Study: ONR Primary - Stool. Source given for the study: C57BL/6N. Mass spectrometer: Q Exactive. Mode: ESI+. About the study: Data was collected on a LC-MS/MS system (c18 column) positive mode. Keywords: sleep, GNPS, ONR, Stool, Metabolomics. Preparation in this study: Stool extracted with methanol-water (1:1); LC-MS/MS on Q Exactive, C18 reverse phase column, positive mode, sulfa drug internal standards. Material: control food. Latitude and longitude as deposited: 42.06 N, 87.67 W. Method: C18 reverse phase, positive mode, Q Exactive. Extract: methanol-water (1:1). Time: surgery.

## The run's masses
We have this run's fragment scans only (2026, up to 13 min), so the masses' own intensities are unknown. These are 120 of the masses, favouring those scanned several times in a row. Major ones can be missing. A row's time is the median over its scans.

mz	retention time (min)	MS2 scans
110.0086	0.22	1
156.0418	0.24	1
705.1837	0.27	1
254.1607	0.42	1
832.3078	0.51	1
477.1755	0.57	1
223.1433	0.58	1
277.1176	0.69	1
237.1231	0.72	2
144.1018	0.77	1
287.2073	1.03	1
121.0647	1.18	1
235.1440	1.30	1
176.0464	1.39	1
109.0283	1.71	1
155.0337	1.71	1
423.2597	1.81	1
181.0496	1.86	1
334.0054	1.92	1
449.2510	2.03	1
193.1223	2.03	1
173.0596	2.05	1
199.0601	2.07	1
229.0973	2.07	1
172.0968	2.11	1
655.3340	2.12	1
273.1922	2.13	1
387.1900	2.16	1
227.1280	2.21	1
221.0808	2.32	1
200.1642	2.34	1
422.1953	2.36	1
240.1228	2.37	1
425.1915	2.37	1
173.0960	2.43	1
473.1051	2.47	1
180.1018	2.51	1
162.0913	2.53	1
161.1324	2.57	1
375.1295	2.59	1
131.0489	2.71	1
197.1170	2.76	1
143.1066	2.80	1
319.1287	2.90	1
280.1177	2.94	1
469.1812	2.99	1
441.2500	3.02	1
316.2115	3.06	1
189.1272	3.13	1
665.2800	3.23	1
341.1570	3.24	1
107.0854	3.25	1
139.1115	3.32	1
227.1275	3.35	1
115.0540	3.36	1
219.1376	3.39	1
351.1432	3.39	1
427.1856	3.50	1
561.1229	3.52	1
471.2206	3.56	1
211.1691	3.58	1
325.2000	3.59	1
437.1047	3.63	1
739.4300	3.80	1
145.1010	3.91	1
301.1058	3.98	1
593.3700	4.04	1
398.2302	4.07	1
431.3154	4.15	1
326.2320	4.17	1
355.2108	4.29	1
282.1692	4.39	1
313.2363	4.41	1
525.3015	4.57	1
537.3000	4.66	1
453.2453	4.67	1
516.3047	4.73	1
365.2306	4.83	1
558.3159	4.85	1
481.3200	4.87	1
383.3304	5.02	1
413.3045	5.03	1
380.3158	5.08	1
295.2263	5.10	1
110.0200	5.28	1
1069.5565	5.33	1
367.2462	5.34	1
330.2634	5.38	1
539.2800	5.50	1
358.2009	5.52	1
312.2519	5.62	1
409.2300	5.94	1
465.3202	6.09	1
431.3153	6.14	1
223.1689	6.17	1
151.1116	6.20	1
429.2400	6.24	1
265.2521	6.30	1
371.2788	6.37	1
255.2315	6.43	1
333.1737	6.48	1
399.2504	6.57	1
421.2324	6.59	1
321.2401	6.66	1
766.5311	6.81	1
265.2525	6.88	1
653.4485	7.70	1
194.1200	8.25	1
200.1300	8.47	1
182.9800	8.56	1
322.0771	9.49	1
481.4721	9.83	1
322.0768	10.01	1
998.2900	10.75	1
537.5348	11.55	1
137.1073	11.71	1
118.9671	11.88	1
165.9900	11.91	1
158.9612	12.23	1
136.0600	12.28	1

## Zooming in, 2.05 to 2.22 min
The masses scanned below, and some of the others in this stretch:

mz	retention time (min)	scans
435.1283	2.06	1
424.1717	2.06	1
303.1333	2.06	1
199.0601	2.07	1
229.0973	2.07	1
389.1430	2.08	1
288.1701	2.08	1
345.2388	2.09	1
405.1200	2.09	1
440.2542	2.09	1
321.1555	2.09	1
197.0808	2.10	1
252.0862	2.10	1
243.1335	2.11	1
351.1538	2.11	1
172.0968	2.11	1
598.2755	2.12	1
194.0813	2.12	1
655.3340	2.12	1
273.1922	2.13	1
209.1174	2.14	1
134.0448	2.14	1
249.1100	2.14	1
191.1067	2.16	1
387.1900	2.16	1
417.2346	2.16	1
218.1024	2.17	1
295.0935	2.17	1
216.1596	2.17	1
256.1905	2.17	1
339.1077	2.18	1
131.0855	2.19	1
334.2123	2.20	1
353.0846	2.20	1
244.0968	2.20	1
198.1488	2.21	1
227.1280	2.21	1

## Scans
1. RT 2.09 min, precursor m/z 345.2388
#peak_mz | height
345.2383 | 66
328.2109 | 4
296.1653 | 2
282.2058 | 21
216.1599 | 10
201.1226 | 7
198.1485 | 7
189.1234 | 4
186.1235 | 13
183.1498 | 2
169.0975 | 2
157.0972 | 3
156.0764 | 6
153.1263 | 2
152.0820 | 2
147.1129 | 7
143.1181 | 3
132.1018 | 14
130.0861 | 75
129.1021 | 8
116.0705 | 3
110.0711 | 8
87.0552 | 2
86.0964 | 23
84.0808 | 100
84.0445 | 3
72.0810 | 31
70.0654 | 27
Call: Ion C17H33N2O5+, likely [M+H]+ of C17H32N2O5; structure open. A better scan would help confirm this. Estimated probability 0.74.
Structure candidates for C17H32N2O5 [M+H]+, most likely first:
- NCCCCC(NC(=O)CCCCCCCCCC(=O)O)C(=O)O (in silico): 0.11
- something else: 0.89
Fragment ions:
- 345.2383 = precursor
- 282.2058 = C16H28NO3+ (CH5NO2 lost)
- 216.1599 = C11H22NO3+
- 201.1226 = C9H17N2O3+
- 198.1485 = C11H20NO2+
- 147.1129 = C6H15N2O2+
- 132.1018 = C6H14NO2+
- 130.0861 = C6H12NO2+
- 129.1021 = C6H13N2O+
- 86.0964 = C5H12N+
- 84.0808 = C5H10N+
- 72.0810 = C4H10N+
- 70.0654 = C4H8N+

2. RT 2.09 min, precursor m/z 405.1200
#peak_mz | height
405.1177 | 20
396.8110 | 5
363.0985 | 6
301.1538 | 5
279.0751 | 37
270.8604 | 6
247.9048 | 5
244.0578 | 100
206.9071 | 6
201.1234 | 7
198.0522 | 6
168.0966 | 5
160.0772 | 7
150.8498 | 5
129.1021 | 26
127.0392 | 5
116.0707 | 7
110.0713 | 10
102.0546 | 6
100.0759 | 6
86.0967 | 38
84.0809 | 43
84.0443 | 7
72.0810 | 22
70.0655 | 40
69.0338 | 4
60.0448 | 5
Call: Fragments with one fitting formula: 129.1021 C6H13N2O+, 127.0392 C6H7O3+, 116.0707 C5H10NO2+, 110.0713 C5H8N3+, 102.0546 C4H8NO2+, 100.0759 C5H10NO+, 86.0967 C5H12N+, 84.0809 C5H10N+, 84.0443 C4H6NO+, 72.0810 C4H10N+, 70.0655 C4H8N+, 60.0448 C2H6NO+. Possible markers: 86.0967 (leucine or isoleucine immonium), 84.0809 (lysine or pipecolate immonium), 70.0655 (proline immonium).

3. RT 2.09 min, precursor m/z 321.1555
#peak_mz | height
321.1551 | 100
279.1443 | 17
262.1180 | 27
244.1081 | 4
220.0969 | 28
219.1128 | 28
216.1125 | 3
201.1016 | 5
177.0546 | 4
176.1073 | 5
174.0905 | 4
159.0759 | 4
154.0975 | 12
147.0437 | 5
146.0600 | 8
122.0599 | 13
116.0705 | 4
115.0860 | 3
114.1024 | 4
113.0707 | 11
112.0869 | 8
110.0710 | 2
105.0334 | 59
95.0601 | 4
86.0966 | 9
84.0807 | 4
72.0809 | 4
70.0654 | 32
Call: Best ion formula, uncertain: C15H21N4O4+. Another ion of the same compound would help confirm this. Estimated probability 0.52.
Fragment ions:
- 321.1551 = precursor
- 279.1443 = C13H19N4O3+ (C2H2O lost)
- 262.1180 = C13H16N3O3+ (C2H5NO lost)
- 244.1081 = C13H14N3O2+ (C2H7NO2 lost)
- 220.0969 = C12H14NO3+
- 219.1128 = C12H15N2O2+
- 216.1125 = C12H14N3O+
- 201.1016 = C12H13N2O+
- 177.0546 = C10H9O3+
- 176.1073 = C11H14NO+
- 174.0905 = C11H12NO+
- 159.0759 = C6H11N2O3+
- 154.0975 = C7H12N3O+
- 147.0437 = C9H7O2+
- 146.0600 = C9H8NO+
- 122.0599 = C7H8NO+
- 116.0705 = C5H10NO2+
- 115.0860 = C5H11N2O+
- 114.1024 = C5H12N3+
- 113.0707 = C5H9N2O+
- 112.0869 = C5H10N3+
- 110.0710 = C5H8N3+
- 105.0334 = C7H5O+
- 95.0601 = C5H7N2+
- 86.0966 = C5H12N+
- 84.0807 = C5H10N+
- 72.0809 = C4H10N+
- 70.0654 = C4H8N+

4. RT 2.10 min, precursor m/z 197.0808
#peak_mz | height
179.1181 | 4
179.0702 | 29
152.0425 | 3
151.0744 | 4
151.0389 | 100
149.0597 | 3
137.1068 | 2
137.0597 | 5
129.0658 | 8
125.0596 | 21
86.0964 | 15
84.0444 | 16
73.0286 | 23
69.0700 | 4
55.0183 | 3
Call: C10H13O4+ fits the precursor's mass; [M+H]+ of C10H12O4. Structure not assigned.
Fragment ions:
- 179.0702 = C10H11O3+ (H2O lost)
- 151.0389 = C8H7O3+ (C2H6O lost)
- 137.0597 = C8H9O2+ (C2H4O2 lost)
- 125.0596 = C7H9O2+ (C3H4O2 lost)
- 73.0286 = C3H5O2+
- 69.0700 = C5H9+

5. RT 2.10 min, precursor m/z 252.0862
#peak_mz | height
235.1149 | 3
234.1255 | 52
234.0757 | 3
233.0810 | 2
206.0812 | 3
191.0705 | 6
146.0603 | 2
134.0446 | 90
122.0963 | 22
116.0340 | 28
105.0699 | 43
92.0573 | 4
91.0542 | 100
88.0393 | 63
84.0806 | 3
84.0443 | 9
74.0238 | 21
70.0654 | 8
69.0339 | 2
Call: Formula C12H13NO5, ion [M+H]+. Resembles Phenylacetylaspartic acid (O=C(O)CC(NC(=O)Cc1ccccc1)C(=O)O) but not peak for peak; possibly an isomer.
Fragment ions:
- 234.0757 = C12H12NO4+ (H2O lost)
- 206.0812 = C11H12NO3+ (CH2O2 lost)
- 146.0603 = C9H8NO+
- 134.0446 = C4H8NO4+
- 116.0340 = C4H6NO3+
- 91.0542 = C7H7+
- 88.0393 = C3H6NO2+
- 74.0238 = C2H4NO2+

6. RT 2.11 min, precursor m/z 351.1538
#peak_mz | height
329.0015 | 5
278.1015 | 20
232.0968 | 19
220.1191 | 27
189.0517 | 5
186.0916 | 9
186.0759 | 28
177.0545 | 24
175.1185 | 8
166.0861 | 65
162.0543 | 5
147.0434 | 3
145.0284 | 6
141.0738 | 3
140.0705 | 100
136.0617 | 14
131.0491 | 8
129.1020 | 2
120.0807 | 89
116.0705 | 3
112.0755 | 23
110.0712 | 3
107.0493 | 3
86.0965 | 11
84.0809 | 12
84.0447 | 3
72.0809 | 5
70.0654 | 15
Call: Ion C17H23N2O6+, likely [M+H]+ of C17H22N2O6; structure open. Estimated probability 0.71.
Structure candidates for C17H22N2O6 [M+H]+, most likely first:
- CCC(=O)NC(CCC(=O)NC(Cc1ccccc1)C(=O)O)C(=O)O (in silico): 0.15
- something else: 0.85
Fragment ions:
- 278.1015 = C14H16NO5+ (C3H7NO lost)
- 232.0968 = C13H14NO3+
- 186.0916 = C12H12NO+
- 186.0759 = C8H12NO4+
- 177.0545 = C10H9O3+
- 166.0861 = C9H12NO2+
- 162.0543 = C9H8NO2+
- 145.0284 = C9H5O2+
- 140.0705 = C7H10NO2+
- 131.0491 = C9H7O+
- 120.0807 = C8H10N+
- 112.0755 = C6H10NO+
- 86.0965 = C5H12N+
- 84.0809 = C5H10N+
- 72.0809 = C4H10N+
- 70.0654 = C4H8N+

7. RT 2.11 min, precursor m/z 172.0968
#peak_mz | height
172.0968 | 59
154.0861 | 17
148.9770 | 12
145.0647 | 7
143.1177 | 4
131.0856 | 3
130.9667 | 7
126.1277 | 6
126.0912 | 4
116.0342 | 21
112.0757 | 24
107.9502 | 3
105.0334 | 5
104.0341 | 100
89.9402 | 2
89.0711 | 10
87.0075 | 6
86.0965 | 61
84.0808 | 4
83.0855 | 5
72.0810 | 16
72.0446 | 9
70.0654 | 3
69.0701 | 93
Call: The ion is C8H14NO3+. Estimated probability 0.99.
Fragment ions:
- 172.0968 = precursor
- 154.0861 = C8H12NO2+ (H2O lost)
- 116.0342 = C4H6NO3+ (C4H8 lost)
- 112.0757 = C6H10NO+ (C2H4O2 lost)
- 105.0334 = C7H5O+
- 104.0341 = C3H6NO3+ (C5H8 lost)
- 87.0075 = C3H3O3+ (C5H11N lost)
- 86.0965 = C5H12N+ (C3H2O3 lost)
- 84.0808 = C5H10N+ (C3H4O3 lost)
- 83.0855 = C6H11+ (C2H3NO3 lost)
- 72.0810 = C4H10N+
- 72.0446 = C3H6NO+
- 69.0701 = C5H9+

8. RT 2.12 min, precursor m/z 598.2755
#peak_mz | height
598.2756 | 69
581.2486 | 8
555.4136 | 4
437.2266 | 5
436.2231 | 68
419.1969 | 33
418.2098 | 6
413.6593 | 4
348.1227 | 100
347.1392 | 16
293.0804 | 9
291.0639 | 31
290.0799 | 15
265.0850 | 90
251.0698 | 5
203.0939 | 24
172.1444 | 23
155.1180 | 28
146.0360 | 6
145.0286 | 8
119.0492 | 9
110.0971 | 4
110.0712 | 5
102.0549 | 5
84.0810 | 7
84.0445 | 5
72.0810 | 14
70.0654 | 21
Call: Ion C31H40N3O9+, likely [M+H]+ of C31H39N3O9; structure open. Estimated probability 0.94.
Structure candidates for C31H39N3O9 [M+H]+, most likely first:
- O=C1C=Cc2ccc(OC3OC(CO)C(O)C(O)C3O)c(c2)Oc2ccc(cc2)C=CC(=O)NCCCNCCCCN1: 0.46
- O=C1C=Cc2ccc(cc2)Oc2cc(ccc2OC2OC(CO)C(O)C(O)C2O)C=CC(=O)NCCCNCCCCN1 (in silico): 0.06
- something else: 0.48
Fragment ions:
- 598.2756 = precursor
- 581.2486 = C31H37N2O9+ (NH3 lost)
- 436.2231 = C25H30N3O4+
- 419.1969 = C25H27N2O4+
- 348.1227 = C21H18NO4+
- 347.1392 = C21H19N2O3+
- 293.0804 = C18H13O4+
- 290.0799 = C18H12NO3+
- 265.0850 = C17H13O3+
- 251.0698 = C16H11O3+
- 203.0939 = C12H13NO2+•
- 172.1444 = C8H18N3O+
- 155.1180 = C8H15N2O+
- 145.0286 = C9H5O2+
- 119.0492 = C8H7O+
- 110.0971 = C7H12N+
- 110.0712 = C5H8N3+
- 102.0549 = C4H8NO2+
- 84.0810 = C5H10N+
- 84.0445 = C4H6NO+
- 72.0810 = C4H10N+
- 70.0654 = C4H8N+

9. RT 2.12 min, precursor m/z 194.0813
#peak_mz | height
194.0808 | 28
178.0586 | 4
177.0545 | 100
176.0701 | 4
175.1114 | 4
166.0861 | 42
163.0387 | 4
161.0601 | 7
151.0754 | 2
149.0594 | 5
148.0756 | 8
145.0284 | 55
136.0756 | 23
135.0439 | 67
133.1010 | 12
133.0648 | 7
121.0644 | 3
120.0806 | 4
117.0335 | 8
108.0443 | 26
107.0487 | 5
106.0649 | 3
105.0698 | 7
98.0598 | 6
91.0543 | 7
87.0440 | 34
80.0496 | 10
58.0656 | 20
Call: The ion is C10H12NO3+. Estimated probability 0.97.
Fragment ions:
- 194.0808 = precursor
- 177.0545 = C10H9O3+ (NH3 lost)
- 176.0701 = C10H10NO2+ (H2O lost)
- 166.0861 = C9H12NO2+ (CO lost)
- 149.0594 = C9H9O2+ (CH3NO lost)
- 148.0756 = C9H10NO+ (CH2O2 lost)
- 145.0284 = C9H5O2+
- 136.0756 = C8H10NO+ (C2H2O2 lost)
- 135.0439 = C8H7O2+ (C2H5NO lost)
- 133.0648 = C9H9O+ (CH3NO2 lost)
- 117.0335 = C8H5O+ (C2H7NO2 lost)
- 108.0443 = C6H6NO+ (C4H6O2 lost)
- 107.0487 = C7H7O+ (C3H5NO2 lost)
- 105.0698 = C8H9+ (C2H3NO3 lost)
- 98.0598 = C5H8NO+ (C5H4O2 lost)
- 91.0543 = C7H7+
- 87.0440 = C4H7O2+
- 80.0496 = C5H6N+
- 58.0656 = C3H8N+

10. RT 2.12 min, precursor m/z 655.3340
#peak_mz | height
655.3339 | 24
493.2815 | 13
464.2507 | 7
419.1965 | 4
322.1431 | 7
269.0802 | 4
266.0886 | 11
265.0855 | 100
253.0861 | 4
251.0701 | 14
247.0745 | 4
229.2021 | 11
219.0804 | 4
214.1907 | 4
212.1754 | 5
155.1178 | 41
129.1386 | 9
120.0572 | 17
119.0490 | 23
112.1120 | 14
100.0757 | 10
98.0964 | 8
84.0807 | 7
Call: Ion C34H47N4O9+, likely [M+H]+ of C34H46N4O9; structure open. Estimated probability 0.89.
Fragment ions:
- 655.3339 = precursor
- 493.2815 = C28H37N4O4+
- 419.1965 = C25H27N2O4+
- 322.1431 = C20H20NO3+
- 269.0802 = C16H13O4+
- 265.0855 = C17H13O3+
- 253.0861 = C16H13O3+
- 251.0701 = C16H11O3+
- 229.2021 = C11H25N4O+
- 212.1754 = C11H22N3O+
- 155.1178 = C8H15N2O+
- 129.1386 = C7H17N2+
- 120.0572 = C8H8O+•
- 119.0490 = C8H7O+
- 112.1120 = C7H14N+
- 100.0757 = C5H10NO+
- 98.0964 = C6H12N+
- 84.0807 = C5H10N+

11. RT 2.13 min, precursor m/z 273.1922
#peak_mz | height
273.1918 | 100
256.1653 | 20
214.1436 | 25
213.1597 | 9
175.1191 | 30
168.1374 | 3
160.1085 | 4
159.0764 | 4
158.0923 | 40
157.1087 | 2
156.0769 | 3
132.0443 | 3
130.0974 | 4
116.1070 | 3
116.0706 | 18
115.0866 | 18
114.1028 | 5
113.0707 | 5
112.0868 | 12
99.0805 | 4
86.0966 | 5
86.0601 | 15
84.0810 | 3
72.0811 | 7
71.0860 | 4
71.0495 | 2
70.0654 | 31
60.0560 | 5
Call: Putatively Arg-C6:0 (C12H24N4O3, [M+H]+): C(CC)CCC(=O)NC(CCCN=C(N)N)C(=O)O A positional isomer or stereoisomer could give the same spectrum.
Fragment ions:
- 273.1918 = precursor
- 256.1653 = C12H22N3O3+ (NH3 lost)
- 214.1436 = C11H20NO3+ (CH5N3 lost)
- 213.1597 = C11H21N2O2+ (CH4N2O lost)
- 175.1191 = C6H15N4O2+ (C6H10O lost)
- 168.1374 = C10H18NO+
- 159.0764 = C6H11N2O3+
- 158.0923 = C6H12N3O2+
- 157.1087 = C6H13N4O+
- 130.0974 = C5H12N3O+
- 116.1070 = C6H14NO+
- 116.0706 = C5H10NO2+
- 115.0866 = C5H11N2O+
- 114.1028 = C5H12N3+
- 113.0707 = C5H9N2O+
- 112.0868 = C5H10N3+
- 99.0805 = C6H11O+
- 86.0601 = C4H8NO+
- 72.0811 = C4H10N+
- 71.0860 = C5H11+
- 71.0495 = C4H7O+
- 70.0654 = C4H8N+

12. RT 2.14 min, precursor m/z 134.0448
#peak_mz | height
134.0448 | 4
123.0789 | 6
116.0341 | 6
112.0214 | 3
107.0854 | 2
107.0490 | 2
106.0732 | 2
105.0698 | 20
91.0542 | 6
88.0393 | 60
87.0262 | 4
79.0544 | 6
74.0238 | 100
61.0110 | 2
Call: [M+H]+ of C4H7NO4, probably Aspartic acid, NC(CC(=O)O)C(=O)O. Estimated probability 0.80.
Structure candidates for C4H7NO4 [M+H]+, most likely first:
- Aspartic acid, NC(CC(=O)O)C(=O)O: 0.80
- 2-acetyloxy-2-aminoacetic acid, CC(=O)OC(N)C(=O)O: 0.03
- something else: 0.17
Fragment ions:
- 134.0448 = precursor
- 116.0341 = C4H6NO3+ (H2O lost)
- 88.0393 = C3H6NO2+ (CH2O2 lost)
- 74.0238 = C2H4NO2+ (C2H4O2 lost)

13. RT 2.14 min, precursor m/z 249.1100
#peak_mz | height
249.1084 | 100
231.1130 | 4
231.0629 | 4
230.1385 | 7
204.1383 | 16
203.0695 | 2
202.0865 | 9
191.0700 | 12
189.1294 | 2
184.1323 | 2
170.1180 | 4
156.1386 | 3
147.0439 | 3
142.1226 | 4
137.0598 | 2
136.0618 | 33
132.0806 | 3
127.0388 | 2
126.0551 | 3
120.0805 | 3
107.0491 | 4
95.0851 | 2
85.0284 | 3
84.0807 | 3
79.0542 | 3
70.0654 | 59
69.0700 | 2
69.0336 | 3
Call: Fragments with one fitting formula: 170.1180 C9H16NO2+, 142.1226 C8H16NO+, 136.0618 C5H6N5+, 132.0806 C9H10N+, 120.0805 C8H10N+, 107.0491 C7H7O+, 85.0284 C4H5O2+, 84.0807 C5H10N+, 70.0654 C4H8N+. Possible markers: 136.0618 (protonated adenine), 70.0654 (proline immonium).

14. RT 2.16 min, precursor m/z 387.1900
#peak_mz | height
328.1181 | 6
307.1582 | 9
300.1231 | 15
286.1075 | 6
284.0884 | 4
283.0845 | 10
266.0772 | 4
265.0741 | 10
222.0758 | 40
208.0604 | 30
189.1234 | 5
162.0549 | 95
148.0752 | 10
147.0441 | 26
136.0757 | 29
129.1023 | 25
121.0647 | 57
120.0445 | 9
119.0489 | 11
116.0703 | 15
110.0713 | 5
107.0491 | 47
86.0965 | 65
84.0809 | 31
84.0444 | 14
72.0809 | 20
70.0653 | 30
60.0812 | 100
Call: Fragments with one fitting formula: 136.0757 C8H10NO+, 129.1023 C6H13N2O+, 121.0647 C8H9O+, 116.0703 C5H10NO2+, 107.0491 C7H7O+, 86.0965 C5H12N+, 84.0809 C5H10N+, 84.0444 C4H6NO+, 72.0809 C4H10N+, 70.0653 C4H8N+, 60.0812 C3H10N+. Possible markers: 136.0757 (tyrosine immonium), 86.0965 (leucine or isoleucine immonium), 84.0809 (lysine or pipecolate immonium). Candidate ion formulas, none certain: C21H27N2O5+, score 0.20.

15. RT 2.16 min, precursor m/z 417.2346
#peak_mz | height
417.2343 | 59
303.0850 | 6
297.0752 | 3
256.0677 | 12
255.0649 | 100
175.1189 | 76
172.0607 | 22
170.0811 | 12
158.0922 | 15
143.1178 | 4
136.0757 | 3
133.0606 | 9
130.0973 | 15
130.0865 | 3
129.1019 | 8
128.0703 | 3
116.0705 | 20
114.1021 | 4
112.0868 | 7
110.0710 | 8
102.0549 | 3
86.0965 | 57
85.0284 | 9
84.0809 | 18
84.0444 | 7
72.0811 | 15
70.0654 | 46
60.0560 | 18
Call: Best ion formula, uncertain: C18H33N4O7+. This spectrum alone may not be enough to confirm it. Estimated probability 0.58.
Fragment ions:
- 417.2343 = precursor
- 175.1189 = C6H15N4O2+
- 172.0607 = C7H10NO4+
- 170.0811 = C8H12NO3+
- 158.0922 = C6H12N3O2+
- 143.1178 = C7H15N2O+
- 133.0606 = C4H9N2O3+
- 130.0973 = C5H12N3O+
- 129.1019 = C6H13N2O+
- 116.0705 = C5H10NO2+
- 112.0868 = C5H10N3+
- 110.0710 = C5H8N3+
- 86.0965 = C5H12N+
- 85.0284 = C4H5O2+
- 84.0809 = C5H10N+
- 84.0444 = C4H6NO+
- 72.0811 = C4H10N+
- 70.0654 = C4H8N+

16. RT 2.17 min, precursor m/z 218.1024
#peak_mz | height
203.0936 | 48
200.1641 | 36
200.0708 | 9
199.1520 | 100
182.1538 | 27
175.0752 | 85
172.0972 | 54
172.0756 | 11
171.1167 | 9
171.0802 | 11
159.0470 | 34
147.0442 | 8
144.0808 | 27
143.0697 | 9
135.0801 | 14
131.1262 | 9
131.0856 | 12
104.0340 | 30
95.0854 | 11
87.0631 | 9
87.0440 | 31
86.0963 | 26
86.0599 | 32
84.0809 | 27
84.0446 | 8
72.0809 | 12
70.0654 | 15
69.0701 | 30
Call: Precursor loses CH2O2 to 172.0972, C5H8O4 to 86.0599. Fragments with one fitting formula: 172.0972 C8H14NO3+, 104.0340 C3H6NO3+, 87.0440 C4H7O2+, 86.0963 C5H12N+, 86.0599 C4H8NO+, 84.0809 C5H10N+, 84.0446 C4H6NO+, 72.0809 C4H10N+, 70.0654 C4H8N+, 69.0701 C5H9+. Possible markers: 86.0963 (leucine or isoleucine immonium), 84.0809 (lysine or pipecolate immonium), 70.0654 (proline immonium).

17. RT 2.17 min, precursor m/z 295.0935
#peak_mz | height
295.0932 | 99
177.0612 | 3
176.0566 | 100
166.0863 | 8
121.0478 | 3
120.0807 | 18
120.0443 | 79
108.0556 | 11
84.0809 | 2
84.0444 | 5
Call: The ion is C14H11N6O2+. Estimated probability 0.97.
Fragment ions:
- 295.0932 = precursor
- 176.0566 = C7H6N5O+
- 120.0443 = C7H6NO+
- 108.0556 = C5H6N3+
- 84.0444 = C4H6NO+

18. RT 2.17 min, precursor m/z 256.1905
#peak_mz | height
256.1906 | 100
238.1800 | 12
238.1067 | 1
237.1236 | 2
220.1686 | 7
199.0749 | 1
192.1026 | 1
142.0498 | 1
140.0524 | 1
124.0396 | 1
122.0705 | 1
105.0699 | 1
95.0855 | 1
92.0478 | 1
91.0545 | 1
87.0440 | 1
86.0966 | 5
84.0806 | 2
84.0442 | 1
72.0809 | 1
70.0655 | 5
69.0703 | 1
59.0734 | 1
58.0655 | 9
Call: The ion is C14H26NO3+. Estimated probability 0.94.
Fragment ions:
- 256.1906 = precursor
- 238.1800 = C14H24NO2+ (H2O lost)
- 220.1686 = C14H22NO+ (2 H2O lost)
- 142.0498 = C6H8NO3+
- 124.0396 = C6H6NO2+
- 105.0699 = C8H9+
- 95.0855 = C7H11+
- 91.0545 = C7H7+
- 87.0440 = C4H7O2+
- 86.0966 = C5H12N+
- 84.0806 = C5H10N+
- 84.0442 = C4H6NO+
- 72.0809 = C4H10N+
- 70.0655 = C4H8N+
- 69.0703 = C5H9+
- 58.0655 = C3H8N+

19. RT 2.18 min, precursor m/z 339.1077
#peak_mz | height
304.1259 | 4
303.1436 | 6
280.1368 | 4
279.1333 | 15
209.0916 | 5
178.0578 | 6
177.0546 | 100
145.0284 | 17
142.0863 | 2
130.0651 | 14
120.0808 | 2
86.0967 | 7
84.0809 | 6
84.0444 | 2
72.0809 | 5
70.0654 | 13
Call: Precursor loses C6H10O5 to 177.0546. Fragments with one fitting formula: 130.0651 C9H8N+, 86.0967 C5H12N+, 84.0809 C5H10N+, 70.0654 C4H8N+.

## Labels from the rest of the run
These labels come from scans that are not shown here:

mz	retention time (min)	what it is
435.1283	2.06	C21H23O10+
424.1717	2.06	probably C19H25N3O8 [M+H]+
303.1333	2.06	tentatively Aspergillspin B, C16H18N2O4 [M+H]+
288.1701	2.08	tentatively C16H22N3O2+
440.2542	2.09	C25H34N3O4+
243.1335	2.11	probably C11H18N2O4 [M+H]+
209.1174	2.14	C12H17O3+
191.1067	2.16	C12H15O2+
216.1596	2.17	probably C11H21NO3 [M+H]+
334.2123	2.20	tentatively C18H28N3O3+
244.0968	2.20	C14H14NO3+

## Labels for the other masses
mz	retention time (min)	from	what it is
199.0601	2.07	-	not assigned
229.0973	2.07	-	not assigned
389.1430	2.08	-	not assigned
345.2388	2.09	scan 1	probably C17H32N2O5 [M+H]+
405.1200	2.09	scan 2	not assigned
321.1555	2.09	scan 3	tentatively C15H21N4O4+
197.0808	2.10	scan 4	probably C10H12O4 [M+H]+
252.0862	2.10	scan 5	tentatively Phenylacetylaspartic acid or an isomer, C12H13NO5 [M+H]+
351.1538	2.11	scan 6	probably C17H22N2O6 [M+H]+
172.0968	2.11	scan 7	C8H14NO3+
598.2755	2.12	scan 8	probably C31H39N3O9 [M+H]+
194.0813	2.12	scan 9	C10H12NO3+
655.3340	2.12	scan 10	probably C34H46N4O9 [M+H]+
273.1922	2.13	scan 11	putatively Arg-C6:0, C12H24N4O3 [M+H]+
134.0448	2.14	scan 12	likely Aspartic acid, C4H7NO4 [M+H]+
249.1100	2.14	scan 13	not assigned
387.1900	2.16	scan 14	not assigned
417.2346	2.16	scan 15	tentatively C18H33N4O7+
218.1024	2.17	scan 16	not assigned
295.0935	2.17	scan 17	C14H11N6O2+
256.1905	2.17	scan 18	C14H26NO3+
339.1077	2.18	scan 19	not assigned
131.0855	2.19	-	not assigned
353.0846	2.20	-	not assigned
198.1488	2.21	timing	probably [M+H-H2O]+ of the molecule that gives 216.1596 (C11H21NO3)
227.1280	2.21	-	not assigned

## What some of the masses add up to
- At 2.17 min, 2 masses probably come from one molecule, C11H21NO3: 216.1596 [M+H]+ and 198.1488 [M+H-H2O]+.